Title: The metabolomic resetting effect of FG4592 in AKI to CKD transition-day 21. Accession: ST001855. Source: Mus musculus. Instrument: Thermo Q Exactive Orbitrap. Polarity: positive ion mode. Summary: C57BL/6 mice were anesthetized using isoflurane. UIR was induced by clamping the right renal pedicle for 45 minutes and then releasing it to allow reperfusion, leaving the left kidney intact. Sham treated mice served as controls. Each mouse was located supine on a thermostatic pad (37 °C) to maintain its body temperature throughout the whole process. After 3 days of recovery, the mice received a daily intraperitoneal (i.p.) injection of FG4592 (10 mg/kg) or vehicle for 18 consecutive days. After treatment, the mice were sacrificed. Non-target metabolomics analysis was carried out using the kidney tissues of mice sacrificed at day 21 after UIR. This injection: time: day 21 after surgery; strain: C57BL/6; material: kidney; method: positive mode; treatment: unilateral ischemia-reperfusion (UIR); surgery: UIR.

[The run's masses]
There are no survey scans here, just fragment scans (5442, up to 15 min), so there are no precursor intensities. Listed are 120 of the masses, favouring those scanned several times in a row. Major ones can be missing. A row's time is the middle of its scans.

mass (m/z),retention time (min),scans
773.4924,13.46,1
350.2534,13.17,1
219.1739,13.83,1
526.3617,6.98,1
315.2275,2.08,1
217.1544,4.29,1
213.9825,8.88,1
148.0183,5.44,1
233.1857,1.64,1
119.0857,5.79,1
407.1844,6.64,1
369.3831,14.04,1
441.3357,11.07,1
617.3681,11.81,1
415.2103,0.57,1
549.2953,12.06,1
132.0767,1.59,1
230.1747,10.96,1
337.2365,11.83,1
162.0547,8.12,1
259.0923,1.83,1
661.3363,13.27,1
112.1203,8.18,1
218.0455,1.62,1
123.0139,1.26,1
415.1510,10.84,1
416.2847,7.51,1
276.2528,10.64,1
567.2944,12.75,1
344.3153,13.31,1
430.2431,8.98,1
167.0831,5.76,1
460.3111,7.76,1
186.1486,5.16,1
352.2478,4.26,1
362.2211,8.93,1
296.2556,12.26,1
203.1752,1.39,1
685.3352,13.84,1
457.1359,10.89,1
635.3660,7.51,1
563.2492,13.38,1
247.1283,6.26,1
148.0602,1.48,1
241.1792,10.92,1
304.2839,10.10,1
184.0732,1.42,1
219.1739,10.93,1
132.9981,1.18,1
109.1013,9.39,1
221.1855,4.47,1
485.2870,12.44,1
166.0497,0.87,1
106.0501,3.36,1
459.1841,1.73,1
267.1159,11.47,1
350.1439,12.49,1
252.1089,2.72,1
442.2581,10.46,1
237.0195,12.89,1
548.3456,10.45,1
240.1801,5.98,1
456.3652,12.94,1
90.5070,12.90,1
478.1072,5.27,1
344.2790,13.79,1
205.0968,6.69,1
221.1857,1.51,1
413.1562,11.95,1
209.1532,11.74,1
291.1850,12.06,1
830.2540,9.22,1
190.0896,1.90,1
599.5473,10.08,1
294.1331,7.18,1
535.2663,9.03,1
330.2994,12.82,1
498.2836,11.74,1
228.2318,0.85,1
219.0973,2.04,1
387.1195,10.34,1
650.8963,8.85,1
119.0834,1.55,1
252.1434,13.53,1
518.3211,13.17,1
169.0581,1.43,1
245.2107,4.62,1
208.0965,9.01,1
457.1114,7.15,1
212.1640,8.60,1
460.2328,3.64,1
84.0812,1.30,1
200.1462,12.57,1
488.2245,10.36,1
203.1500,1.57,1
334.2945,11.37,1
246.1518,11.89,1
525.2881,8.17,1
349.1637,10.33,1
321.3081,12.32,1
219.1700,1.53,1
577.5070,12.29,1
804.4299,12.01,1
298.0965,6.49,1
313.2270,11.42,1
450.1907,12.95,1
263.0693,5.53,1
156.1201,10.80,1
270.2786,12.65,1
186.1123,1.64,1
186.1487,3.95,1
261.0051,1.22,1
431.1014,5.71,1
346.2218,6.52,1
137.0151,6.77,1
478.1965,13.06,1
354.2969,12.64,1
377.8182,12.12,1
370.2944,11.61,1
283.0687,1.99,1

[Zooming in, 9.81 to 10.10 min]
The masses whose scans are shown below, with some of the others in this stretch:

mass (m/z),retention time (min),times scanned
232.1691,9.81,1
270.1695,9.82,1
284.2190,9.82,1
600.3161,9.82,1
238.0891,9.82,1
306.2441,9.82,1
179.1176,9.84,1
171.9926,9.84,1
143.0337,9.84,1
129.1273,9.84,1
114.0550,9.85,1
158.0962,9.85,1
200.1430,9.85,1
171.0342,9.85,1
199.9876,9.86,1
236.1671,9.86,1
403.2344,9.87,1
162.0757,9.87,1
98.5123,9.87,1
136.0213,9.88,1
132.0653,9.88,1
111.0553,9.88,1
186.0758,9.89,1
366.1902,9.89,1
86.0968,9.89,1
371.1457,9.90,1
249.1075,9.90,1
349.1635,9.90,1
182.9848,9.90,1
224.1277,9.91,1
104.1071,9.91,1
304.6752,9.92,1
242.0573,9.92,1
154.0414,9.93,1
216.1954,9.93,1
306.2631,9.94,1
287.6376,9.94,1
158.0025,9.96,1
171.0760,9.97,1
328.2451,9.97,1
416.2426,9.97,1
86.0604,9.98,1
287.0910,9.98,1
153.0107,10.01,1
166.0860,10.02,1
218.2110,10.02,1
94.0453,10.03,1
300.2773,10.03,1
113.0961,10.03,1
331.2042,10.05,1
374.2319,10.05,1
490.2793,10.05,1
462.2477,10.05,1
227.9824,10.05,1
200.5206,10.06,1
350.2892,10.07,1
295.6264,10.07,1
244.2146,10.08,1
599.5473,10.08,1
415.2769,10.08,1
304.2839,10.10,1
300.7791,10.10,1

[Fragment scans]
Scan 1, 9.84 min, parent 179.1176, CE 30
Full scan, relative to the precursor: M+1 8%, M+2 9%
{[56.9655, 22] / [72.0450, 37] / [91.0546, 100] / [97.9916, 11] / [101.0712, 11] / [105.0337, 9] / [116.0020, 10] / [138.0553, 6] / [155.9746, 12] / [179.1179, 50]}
Ion formula C10H15N2O+; adduct and structure open. Estimated probability 0.96.
Peak assignments:
- 179.1179: C10H15N2O+ (precursor)
- 105.0337: C7H5O+ (C3H10N2 lost)
- 101.0712: C4H9N2O+ (C6H6 lost)
- 91.0546: C7H7+ (C3H8N2O lost)
- 72.0450: C3H6NO+ (C7H9N lost)

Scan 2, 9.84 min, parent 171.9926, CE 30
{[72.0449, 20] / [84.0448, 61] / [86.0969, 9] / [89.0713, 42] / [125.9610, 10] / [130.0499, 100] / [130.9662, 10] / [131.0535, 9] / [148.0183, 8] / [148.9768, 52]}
Not annotated.

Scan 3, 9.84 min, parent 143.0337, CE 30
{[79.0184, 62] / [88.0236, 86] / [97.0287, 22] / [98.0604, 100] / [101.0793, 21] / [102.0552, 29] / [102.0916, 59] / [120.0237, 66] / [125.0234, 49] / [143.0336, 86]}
Neutral losses: H2O to 125.0234, CH2O2 + H2O to 79.0184. Small ions: 125.0234 C6H5O3+, 97.0287 C5H5O2+, 79.0184 C5H3O+. The spectrum may be mixed.

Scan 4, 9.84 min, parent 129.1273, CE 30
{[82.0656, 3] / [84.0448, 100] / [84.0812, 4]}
Tentative composition C8H17O+. Some main peaks are unassigned, so the spectrum may be mixed. The spectrum may be mixed.

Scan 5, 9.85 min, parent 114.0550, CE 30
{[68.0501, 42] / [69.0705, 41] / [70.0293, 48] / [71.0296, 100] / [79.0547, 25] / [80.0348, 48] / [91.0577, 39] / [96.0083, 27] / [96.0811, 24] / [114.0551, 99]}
Ion C5H8NO2+, likely [M+H]+ of C5H7NO2; structure open. The spectrum may be mixed.

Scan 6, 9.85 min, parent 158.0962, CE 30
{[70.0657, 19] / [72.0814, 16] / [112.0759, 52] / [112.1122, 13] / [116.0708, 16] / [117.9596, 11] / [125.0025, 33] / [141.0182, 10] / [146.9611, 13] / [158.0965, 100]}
Small ions: 70.0657 C4H8N+. Possible markers: 70.0657 (proline immonium). The spectrum may be mixed.

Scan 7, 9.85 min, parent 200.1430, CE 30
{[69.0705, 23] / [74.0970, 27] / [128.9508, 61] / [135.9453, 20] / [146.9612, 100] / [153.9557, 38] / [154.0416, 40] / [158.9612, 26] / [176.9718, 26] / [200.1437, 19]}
Reads as inorganic or metal-containing ion. This scan alone may not settle the call. Estimated probability 0.78. The spectrum may be mixed.

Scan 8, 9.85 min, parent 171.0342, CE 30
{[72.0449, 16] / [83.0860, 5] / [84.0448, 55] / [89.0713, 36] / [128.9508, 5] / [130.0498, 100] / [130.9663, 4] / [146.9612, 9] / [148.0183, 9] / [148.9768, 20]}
Small ions: 84.0448 C4H6NO+. Possible markers: 84.0448 (glutamate or glutamine fragment). The spectrum may be mixed.

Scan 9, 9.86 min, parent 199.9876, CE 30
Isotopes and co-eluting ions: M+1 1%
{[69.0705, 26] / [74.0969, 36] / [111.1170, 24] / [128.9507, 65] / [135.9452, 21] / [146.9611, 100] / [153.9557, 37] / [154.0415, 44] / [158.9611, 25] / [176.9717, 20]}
Reads as inorganic or metal-containing ion. Estimated probability 0.80.

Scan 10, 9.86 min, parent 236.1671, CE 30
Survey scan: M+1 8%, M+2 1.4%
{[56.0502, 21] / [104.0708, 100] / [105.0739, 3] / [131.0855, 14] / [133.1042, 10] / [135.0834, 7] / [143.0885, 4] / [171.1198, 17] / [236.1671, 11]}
Ranked ion formulas (unconfirmed): C11H26NO2S+, score 0.10. Small ions: 104.0708 C4H10NO2+.

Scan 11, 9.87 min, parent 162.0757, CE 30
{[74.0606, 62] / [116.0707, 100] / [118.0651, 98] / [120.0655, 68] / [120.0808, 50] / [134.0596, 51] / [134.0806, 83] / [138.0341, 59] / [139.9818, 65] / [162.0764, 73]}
Ion C6H12NO4+, likely [M+H]+ of C6H11NO4; structure open. Estimated probability 0.94.
Peak assignments:
- 162.0764: C6H12NO4+ (precursor)
- 134.0806: C5H12NO3+ (CO lost)
- 120.0655: C4H10NO3+ (C2H2O lost)
- 116.0707: C5H10NO2+ (CH2O2 lost)
- 74.0606: C3H8NO+ (C3H4O3 lost)

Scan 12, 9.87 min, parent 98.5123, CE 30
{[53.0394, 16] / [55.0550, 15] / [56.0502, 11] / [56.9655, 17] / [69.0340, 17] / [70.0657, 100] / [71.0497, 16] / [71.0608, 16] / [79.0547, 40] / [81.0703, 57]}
Not annotated. The spectrum may be mixed.

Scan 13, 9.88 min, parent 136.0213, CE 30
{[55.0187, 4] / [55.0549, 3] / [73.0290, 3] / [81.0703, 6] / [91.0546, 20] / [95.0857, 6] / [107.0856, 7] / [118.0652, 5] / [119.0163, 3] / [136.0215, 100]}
Tentative composition C7H6NS+. The call may need more than this one scan. The spectrum may be mixed.

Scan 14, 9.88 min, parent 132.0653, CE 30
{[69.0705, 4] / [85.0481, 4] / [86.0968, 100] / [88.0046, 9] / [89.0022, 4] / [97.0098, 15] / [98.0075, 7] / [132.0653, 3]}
Tentative composition C5H10NO3+. Some main peaks are unassigned, so the spectrum may be mixed. The spectrum may be mixed.

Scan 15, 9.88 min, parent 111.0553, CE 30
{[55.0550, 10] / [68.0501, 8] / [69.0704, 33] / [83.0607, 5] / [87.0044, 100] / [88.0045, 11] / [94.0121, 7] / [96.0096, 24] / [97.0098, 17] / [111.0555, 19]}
Tentative composition C5H7N2O+. This ion alone may not settle the call. Some main peaks are unassigned, so the spectrum may be mixed. The spectrum may be mixed.

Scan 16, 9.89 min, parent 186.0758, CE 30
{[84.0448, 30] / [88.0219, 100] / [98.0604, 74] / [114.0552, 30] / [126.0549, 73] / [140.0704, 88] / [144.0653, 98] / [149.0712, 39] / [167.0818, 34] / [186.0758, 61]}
Ion formula C8H12NO4+; adduct and structure open. Estimated probability 1.00. The spectrum may be mixed.
Peak assignments:
- 186.0758: C8H12NO4+ (precursor)
- 144.0653: C6H10NO3+ (C2H2O lost)
- 140.0704: C7H10NO2+ (CH2O2 lost)
- 126.0549: C6H8NO2+ (C2H4O2 lost)
- 114.0552: C5H8NO2+ (C3H4O2 lost)
- 98.0604: C5H8NO+ (C3H4O3 lost)
- 84.0448: C4H6NO+ (C4H6O3 lost)

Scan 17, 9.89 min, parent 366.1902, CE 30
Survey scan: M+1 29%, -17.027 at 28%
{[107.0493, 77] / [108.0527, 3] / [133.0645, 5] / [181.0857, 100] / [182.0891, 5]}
C19H24O6, seen as [M+NH4]+; assigned to Bisphenol F Bis(2,3-dihydroxypropyl) Ether, OCC(O)COc1ccc(Cc2ccc(OCC(O)CO)cc2)cc1. Estimated probability 0.90.
Peak assignments:
- 181.0857: C10H13O3+ (*Cc1ccc(OCC(O)CO)cc1)
- 133.0645: C9H9O+
- 107.0493: C7H7O+ hydroxybenzyl
Structure candidates for C19H24O6 [M+NH4]+, most likely first:
- 90% Bisphenol F Bis(2,3-dihydroxypropyl) Ether, OCC(O)COc1ccc(Cc2ccc(OCC(O)CO)cc2)cc1
- 10% not listed

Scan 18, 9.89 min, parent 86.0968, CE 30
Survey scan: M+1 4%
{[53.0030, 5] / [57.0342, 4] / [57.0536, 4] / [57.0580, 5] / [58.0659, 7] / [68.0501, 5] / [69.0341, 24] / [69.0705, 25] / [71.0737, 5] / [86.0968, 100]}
Ion C5H12N+, likely [M+H]+ of C5H11N; structure open.

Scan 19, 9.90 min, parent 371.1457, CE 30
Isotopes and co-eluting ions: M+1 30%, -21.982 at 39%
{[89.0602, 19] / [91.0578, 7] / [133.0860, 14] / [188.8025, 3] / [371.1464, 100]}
Elutes with scan 17, and the two masses fit one molecule, C19H24O6, as [M+NH4]+ there and [M+Na]+ here. Likely Bisphenol F Bis(2,3-dihydroxypropyl) Ether, OCC(O)COc1ccc(Cc2ccc(OCC(O)CO)cc2)cc1 or a close isomer (C19H24O6, [M+Na]+). This ion alone may not settle the call. Estimated probability 0.71.
Peak assignments:
- 371.1464: C19H24NaO6+ (precursor)
- 133.0860: C6H13O3+
- 89.0602: C4H9O2+

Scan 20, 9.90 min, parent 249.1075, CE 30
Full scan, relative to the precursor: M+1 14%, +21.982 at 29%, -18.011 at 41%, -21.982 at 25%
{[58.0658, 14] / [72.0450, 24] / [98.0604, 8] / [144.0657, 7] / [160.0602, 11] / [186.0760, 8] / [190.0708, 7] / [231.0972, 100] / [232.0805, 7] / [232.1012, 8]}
Ion C9H17N2O6+, likely [M+H]+ of C9H16N2O6; structure open. Estimated probability 0.86.
Peak assignments:
- 231.0972: C9H15N2O5+ (H2O lost)
- 190.0708: C7H12NO5+ (C2H5NO lost)
- 186.0760: C8H12NO4+ (CH5NO2 lost)
- 160.0602: C6H10NO4+ (C3H7NO2 lost)
- 144.0657: C6H10NO3+ (C3H7NO3 lost)
- 98.0604: C5H8NO+ (C4H9NO5 lost)
- 72.0450: C3H6NO+ (C6H11NO5 lost)
- 58.0658: C3H8N+ (C6H9NO6 lost)

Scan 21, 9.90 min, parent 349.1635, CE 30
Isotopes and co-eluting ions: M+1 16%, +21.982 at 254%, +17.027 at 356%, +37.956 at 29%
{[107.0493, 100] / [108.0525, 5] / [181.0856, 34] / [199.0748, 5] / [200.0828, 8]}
Elutes with scan 17, and together they fit one molecule, C19H24O6, as [M+NH4]+ there and [M+H]+ here. [M+H]+ of C19H24O6; best candidate, uncertain: Bisphenol F Bis(2,3-dihydroxypropyl) Ether, OCC(O)COc1ccc(Cc2ccc(OCC(O)CO)cc2)cc1. Estimated probability 0.52.
Peak assignments:
- 199.0748: C13H11O2+ (C6H14O4 lost)
- 181.0856: C10H13O3+ (C9H12O3 lost)
- 107.0493: C7H7O+
Structure candidates for C19H24O6 [M+H]+, most likely first:
- 52% Bisphenol F Bis(2,3-dihydroxypropyl) Ether, OCC(O)COc1ccc(Cc2ccc(OCC(O)CO)cc2)cc1
- 6% OCC(O)COc1ccc(Cc2ccccc2OCC(O)CO)cc1
- 42% not listed

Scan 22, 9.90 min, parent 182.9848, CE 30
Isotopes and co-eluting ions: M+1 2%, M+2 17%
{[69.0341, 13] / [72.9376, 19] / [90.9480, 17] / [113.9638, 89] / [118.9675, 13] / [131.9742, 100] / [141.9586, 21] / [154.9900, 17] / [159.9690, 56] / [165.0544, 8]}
Neutral losses: CO to 154.9900.

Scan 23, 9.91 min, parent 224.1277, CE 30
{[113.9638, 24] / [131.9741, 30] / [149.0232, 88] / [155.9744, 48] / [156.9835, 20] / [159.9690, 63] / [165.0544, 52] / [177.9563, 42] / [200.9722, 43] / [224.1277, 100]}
Tentative composition C12H18NO3+. Some main peaks are unassigned, so the spectrum may be mixed. The spectrum may be mixed.

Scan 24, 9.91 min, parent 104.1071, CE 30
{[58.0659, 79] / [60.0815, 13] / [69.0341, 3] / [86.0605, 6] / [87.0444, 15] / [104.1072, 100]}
C5H14NO, seen as [M]+; assigned to Choline, C[N+](C)(C)CCO. Estimated probability 0.91. Class: Organonitrogen compounds. This scan alone may not settle the call. The spectrum may be mixed.
Peak assignments:
- 104.1072: C5H14NO+ (precursor)
- 60.0815: C3H10N+ protonated trimethylamine
- 58.0659: C3H8N+ dimethyliminium
Structure candidates for C5H14NO [M]+, most likely first:
- 91% Choline, C[N+](C)(C)CCO
- 9% not listed

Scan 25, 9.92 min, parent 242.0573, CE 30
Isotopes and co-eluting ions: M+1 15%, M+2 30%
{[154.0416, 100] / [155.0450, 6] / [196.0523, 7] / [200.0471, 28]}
Ion C11H13ClNO3+, likely [M+H]+ of C11H12ClNO3; structure open. Estimated probability 0.99.
Peak assignments:
- 200.0471: C9H11ClNO2+ (C2H2O lost)
- 196.0523: C10H11ClNO+ (CH2O2 lost)
- 154.0416: C8H9ClN+ (C3H4O3 lost)
Structure candidates for C11H12ClNO3 [M+H]+, most likely first:
- 19% N-acetyl-4-chlorophenylalanine, CC(=O)NC(Cc1ccc(Cl)cc1)C(=O)O
- 9% 2-acetamido-3-(3-chlorophenyl)propanoic acid, CC(=O)NC(Cc1cccc(Cl)c1)C(=O)O
- 7% 2-acetamido-3-(2-chlorophenyl)propanoic acid, CC(=O)NC(Cc1ccccc1Cl)C(=O)O
- 65% not listed

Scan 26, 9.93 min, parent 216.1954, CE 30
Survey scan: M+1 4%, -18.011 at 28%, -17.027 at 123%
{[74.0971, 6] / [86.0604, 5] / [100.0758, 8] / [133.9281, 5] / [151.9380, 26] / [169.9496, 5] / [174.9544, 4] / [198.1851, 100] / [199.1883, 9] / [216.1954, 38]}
Ion C12H26NO2+, likely [M+H]+ of C12H25NO2; structure open. This scan alone may not settle the call. Estimated probability 0.71.
Peak assignments:
- 216.1954: C12H26NO2+ (precursor)
- 198.1851: C12H24NO+ (H2O lost)
- 100.0758: C5H10NO+ (C7H16O lost)
- 86.0604: C4H8NO+ (C8H18O lost)
- 74.0971: C4H12N+ (C8H14O2 lost)

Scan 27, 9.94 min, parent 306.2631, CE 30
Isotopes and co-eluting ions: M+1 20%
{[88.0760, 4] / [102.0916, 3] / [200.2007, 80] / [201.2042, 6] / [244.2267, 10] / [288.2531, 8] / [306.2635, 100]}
Ion C16H36NO4+, likely [M+H]+ of C16H35NO4; structure open. Estimated probability 0.98.
Peak assignments:
- 306.2635: C16H36NO4+ (precursor)
- 288.2531: C16H34NO3+ (H2O lost)
- 244.2267: C14H30NO2+ (C2H6O2 lost)
- 200.2007: C12H26NO+ (C4H10O3 lost)
- 88.0760: C4H10NO+

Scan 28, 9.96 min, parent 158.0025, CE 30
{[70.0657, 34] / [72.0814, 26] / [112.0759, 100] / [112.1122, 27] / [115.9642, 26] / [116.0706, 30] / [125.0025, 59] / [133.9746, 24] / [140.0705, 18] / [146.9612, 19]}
Unassigned. The spectrum may be mixed.

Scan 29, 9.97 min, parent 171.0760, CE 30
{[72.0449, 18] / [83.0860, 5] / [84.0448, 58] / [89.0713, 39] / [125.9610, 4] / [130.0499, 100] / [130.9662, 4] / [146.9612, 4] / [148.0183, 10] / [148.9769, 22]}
[M+H-H2O]+ of C7H12N2O4; best candidate, uncertain: Aceglutamide, CC(=O)NC(CCC(N)=O)C(=O)O. Estimated probability 0.55. The spectrum may be mixed.
Peak assignments:
- 130.0499: C5H8NO3+ (C2H3N lost)
- 89.0713: C3H9N2O+ (C4H2O2 lost)
- 84.0448: C4H6NO+ (C3H5NO2 lost)
- 83.0860: C6H11+ (CN2O3 lost)
- 72.0449: C3H6NO+ (C4H5NO2 lost)
Structure candidates for C7H12N2O4 [M+H-H2O]+, most likely first:
- 55% Aceglutamide, CC(=O)NC(CCC(N)=O)C(=O)O
- 45% not listed

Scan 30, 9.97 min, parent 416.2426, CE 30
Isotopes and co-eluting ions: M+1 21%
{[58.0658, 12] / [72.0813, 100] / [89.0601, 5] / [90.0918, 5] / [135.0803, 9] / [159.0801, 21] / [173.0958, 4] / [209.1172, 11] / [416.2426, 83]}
Tentative composition C24H34NO5+. Estimated probability 0.58.
Peak assignments:
- 416.2426: C24H34NO5+ (precursor)
- 209.1172: C12H17O3+
- 173.0958: C12H13O+
- 159.0801: C11H11O+
- 135.0803: C9H11O+
- 90.0918: C4H12NO+
- 72.0813: C4H10N+
- 58.0658: C3H8N+
Structure candidates, most likely first:
- 11% COc1cc2c(c(OCC(=O)NC(C)C)c1)C(=O)OC(C)CCCC(=O)CCCCC2 as [M+H-H2O]+
- 5% CCOC(=O)C1(c2ccc(OCC(O)C[NH+]([O-])C(C)C)c3ccccc23)C(C)C1C as [M+H]+
- 84% not listed

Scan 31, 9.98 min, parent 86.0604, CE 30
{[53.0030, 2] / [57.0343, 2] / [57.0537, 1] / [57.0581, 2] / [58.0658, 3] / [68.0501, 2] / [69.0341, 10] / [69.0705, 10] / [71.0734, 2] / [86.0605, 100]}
Ion C4H8NO+, likely [M+H]+ of C4H7NO; structure open. Estimated probability 0.93. The spectrum may be mixed.
Peak assignments:
- 86.0605: C4H8NO+ (precursor)
- 69.0341: C4H5O+ (NH3 lost)
- 68.0501: C4H6N+ (H2O lost)
- 58.0658: C3H8N+ (CO lost)
- 57.0343: C3H5O+ (CH3N lost)
Structure candidates, most likely first:
- 12% 2-Pyrrolidinone, OC1=NCCC1 as [M+H]+
- 4% gamma-Aminobutyric acid, NCCCC(=O)O as [M+H-H2O]+
- 84% not listed

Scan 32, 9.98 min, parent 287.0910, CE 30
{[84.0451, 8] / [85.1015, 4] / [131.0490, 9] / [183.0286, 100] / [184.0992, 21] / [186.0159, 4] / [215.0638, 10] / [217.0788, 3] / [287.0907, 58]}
Small ions: 131.0490 C9H7O+, 84.0451 C4H6NO+. The spectrum may be mixed.

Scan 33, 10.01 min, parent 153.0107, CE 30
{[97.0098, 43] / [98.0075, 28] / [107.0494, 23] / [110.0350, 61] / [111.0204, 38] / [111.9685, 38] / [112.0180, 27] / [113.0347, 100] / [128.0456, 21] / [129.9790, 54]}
No annotation. The spectrum may be mixed.

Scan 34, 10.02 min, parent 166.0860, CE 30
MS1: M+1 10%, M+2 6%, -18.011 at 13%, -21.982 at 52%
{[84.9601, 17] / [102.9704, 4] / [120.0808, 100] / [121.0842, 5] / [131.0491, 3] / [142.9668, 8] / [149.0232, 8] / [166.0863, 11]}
[M+H]+ of C9H11NO2; a weak lead is Phenylalanine, NC(Cc1ccccc1)C(=O)O or something close to it. Estimated probability 0.58.
Peak assignments:
- 166.0863: C9H12NO2+ (precursor)
- 120.0808: C8H10N+ (CH2O2 lost)
Structure candidates for C9H11NO2 [M+H]+, most likely first:
- 41% Phenylalanine, NC(Cc1ccccc1)C(=O)O
- 59% not listed

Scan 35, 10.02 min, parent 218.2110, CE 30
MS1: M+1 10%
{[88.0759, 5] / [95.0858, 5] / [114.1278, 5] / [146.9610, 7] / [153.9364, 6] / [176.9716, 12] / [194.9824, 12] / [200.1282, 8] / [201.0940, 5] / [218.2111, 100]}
Tentative composition C12H28NO2+.

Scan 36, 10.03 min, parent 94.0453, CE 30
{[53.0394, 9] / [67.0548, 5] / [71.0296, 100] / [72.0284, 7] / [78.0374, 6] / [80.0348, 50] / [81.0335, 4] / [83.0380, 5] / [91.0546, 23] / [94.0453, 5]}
Not annotated.

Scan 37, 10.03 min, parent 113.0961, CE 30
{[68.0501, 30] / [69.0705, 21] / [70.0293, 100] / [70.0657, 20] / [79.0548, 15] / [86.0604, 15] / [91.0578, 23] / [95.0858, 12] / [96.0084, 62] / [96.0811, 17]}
Small ions: 95.0858 C7H11+, 70.0657 C4H8N+, 69.0705 C5H9+, 68.0501 C4H6N+. Possible markers: 70.0657 (proline immonium). The spectrum may be mixed.

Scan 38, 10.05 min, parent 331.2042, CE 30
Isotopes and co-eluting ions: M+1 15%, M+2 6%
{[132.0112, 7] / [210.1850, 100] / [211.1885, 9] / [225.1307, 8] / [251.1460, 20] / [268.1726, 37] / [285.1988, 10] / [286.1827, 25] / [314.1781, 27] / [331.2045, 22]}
Ion formula C16H31N2O3S+; adduct and structure open. Estimated probability 0.96.
Peak assignments:
- 331.2045: C16H31N2O3S+ (precursor)
- 314.1781: C16H28NO3S+ (NH3 lost)
- 268.1726: C15H26NOS+ (CH5NO2 lost)
- 251.1460: C15H23OS+
- 225.1307: C13H21OS+ (C3H10N2O2 lost)
- 210.1850: C13H24NO+ (C3H7NO2S lost)
- 132.0112: C4H6NO2S+ (C12H25NO lost)

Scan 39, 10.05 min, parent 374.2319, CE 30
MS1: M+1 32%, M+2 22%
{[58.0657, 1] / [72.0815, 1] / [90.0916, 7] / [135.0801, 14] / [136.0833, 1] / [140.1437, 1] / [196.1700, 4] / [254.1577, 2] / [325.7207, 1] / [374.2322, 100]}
Small ions: 140.1437 C9H18N+, 90.0916 C4H12NO+, 58.0657 C3H8N+.

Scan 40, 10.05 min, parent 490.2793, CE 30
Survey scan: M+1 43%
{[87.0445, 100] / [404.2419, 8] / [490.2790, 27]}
Ion formula C27H40NO7+; adduct and structure open. Estimated probability 0.93.
Peak assignments:
- 490.2790: C27H40NO7+ (precursor)
- 87.0445: C4H7O2+

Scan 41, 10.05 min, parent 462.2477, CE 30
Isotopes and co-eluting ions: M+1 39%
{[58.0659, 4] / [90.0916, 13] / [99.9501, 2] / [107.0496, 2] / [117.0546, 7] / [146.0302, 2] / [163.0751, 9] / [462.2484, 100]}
Small ions: 117.0546 C5H9O3+, 107.0496 C7H7O+, 90.0916 C4H12NO+.

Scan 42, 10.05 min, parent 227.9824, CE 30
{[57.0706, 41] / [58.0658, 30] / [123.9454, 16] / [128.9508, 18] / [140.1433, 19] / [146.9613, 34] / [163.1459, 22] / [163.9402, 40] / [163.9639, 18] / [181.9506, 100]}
Reads as inorganic or metal-containing ion. Estimated probability 0.80. The spectrum may be mixed.

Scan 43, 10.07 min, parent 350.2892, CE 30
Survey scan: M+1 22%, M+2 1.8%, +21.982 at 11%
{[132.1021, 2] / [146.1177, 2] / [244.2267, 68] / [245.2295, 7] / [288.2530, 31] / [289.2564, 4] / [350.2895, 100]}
Ion C18H40NO5+, likely [M+H]+ of C18H39NO5; structure open. Estimated probability 0.91.
Peak assignments:
- 350.2895: C18H40NO5+ (precursor)
- 288.2530: C16H34NO3+ (C2H6O2 lost)
- 244.2267: C14H30NO2+ (C4H10O3 lost)
Structure candidates for C18H39NO5 [M+H]+, most likely first:
- 19% CCCCCCCCN(CCOCCO)CCOCCOCCO (in silico)
- 81% not listed

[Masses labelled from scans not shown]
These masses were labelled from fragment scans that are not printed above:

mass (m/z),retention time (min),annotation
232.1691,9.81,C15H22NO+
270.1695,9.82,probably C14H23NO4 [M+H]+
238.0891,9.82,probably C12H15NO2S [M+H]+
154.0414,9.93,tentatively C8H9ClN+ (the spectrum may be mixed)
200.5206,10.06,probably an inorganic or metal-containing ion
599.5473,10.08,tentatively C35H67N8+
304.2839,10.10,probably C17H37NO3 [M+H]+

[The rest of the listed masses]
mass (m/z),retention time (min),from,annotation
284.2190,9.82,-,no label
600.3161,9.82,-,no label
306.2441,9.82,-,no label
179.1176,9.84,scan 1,C10H15N2O+
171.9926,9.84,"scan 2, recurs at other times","no label (perhaps background, or a peak's tail)"
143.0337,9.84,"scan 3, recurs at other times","no label (perhaps background, or a peak's tail)"
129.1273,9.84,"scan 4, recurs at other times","tentatively C8H17O+ (the spectrum may be mixed) (perhaps background, or a peak's tail)"
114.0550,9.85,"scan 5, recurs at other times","probably C5H7NO2 [M+H]+ (the spectrum may be mixed) (perhaps background, or a peak's tail)"
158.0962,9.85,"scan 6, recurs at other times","no label (perhaps background, or a peak's tail)"
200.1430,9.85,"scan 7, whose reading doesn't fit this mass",no label
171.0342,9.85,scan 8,no label
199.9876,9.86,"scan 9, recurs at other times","probably an inorganic or metal-containing ion (perhaps background, or a peak's tail)"
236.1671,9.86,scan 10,no label
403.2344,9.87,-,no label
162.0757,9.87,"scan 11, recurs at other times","probably C6H11NO4 [M+H]+ (perhaps background, or a peak's tail)"
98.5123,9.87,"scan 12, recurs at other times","no label (perhaps background, or a peak's tail)"
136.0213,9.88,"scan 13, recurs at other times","tentatively C7H6NS+ (the spectrum may be mixed) (perhaps background, or a peak's tail)"
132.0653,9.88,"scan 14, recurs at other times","tentatively C5H10NO3+ (the spectrum may be mixed) (perhaps background, or a peak's tail)"
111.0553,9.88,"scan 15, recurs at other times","tentatively C5H7N2O+ (the spectrum may be mixed) (perhaps background, or a peak's tail)"
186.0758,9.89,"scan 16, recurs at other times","C8H12NO4+ (the spectrum may be mixed) (perhaps background, or a peak's tail)"
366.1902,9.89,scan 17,"Bisphenol F Bis(2,3-dihydroxypropyl) Ether, C19H24O6 [M+NH4]+"
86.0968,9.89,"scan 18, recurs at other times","probably C5H11N [M+H]+ (perhaps background, or a peak's tail)"
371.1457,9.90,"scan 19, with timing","probably [M+Na]+ of the molecule that gives 366.1902 (Bisphenol F Bis(2,3-dihydroxypropyl) Ether)"
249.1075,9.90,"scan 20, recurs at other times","probably C9H16N2O6 [M+H]+ (perhaps background, or a peak's tail)"
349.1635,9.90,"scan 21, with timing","probably [M+H]+ of the molecule that gives 366.1902 (Bisphenol F Bis(2,3-dihydroxypropyl) Ether)"
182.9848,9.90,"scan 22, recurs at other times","no label (perhaps background, or a peak's tail)"
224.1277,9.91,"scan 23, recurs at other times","tentatively C12H18NO3+ (the spectrum may be mixed) (perhaps background, or a peak's tail)"
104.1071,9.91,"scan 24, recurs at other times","likely Choline, C5H14NO [M]+ (the spectrum may be mixed) (perhaps background, or a peak's tail)"
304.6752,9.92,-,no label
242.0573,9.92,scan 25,probably C11H12ClNO3 [M+H]+
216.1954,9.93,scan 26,probably C12H25NO2 [M+H]+
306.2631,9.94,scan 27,probably C16H35NO4 [M+H]+
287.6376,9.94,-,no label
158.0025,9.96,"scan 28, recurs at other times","no label (perhaps background, or a peak's tail)"
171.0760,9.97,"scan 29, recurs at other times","tentatively Aceglutamide, C7H12N2O4 [M+H-H2O]+ (the spectrum may be mixed) (perhaps background, or a peak's tail)"
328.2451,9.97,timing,probably [M+Na]+ of the molecule that gives 306.2631 (C16H35NO4)
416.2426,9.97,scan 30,tentatively C24H34NO5+
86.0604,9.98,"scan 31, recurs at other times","probably C4H7NO [M+H]+ (the spectrum may be mixed) (perhaps background, or a peak's tail)"
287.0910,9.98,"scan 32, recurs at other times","no label (perhaps background, or a peak's tail)"
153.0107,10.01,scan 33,no label
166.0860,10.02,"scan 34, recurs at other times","tentatively Phenylalanine or an isomer, C9H11NO2 [M+H]+ (perhaps background, or a peak's tail)"
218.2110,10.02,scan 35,tentatively C12H28NO2+
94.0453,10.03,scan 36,no label
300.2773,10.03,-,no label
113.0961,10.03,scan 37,no label
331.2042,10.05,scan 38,C16H31N2O3S+
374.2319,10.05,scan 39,no label
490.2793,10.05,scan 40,C27H40NO7+
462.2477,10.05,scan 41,no label
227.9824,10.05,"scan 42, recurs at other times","probably an inorganic or metal-containing ion (perhaps background, or a peak's tail)"
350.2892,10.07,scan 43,probably C18H39NO5 [M+H]+
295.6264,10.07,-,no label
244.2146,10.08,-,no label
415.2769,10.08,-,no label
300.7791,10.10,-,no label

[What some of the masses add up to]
- At 9.89 min, 3 masses probably come from one molecule, Bisphenol F Bis(2,3-dihydroxypropyl) Ether (C19H24O6): 366.1902 [M+NH4]+, 349.1635 [M+H]+ and 371.1457 [M+Na]+.
- At 9.94 min, 2 masses probably come from one molecule, C16H35NO4: 306.2631 [M+H]+ and 328.2451 [M+Na]+.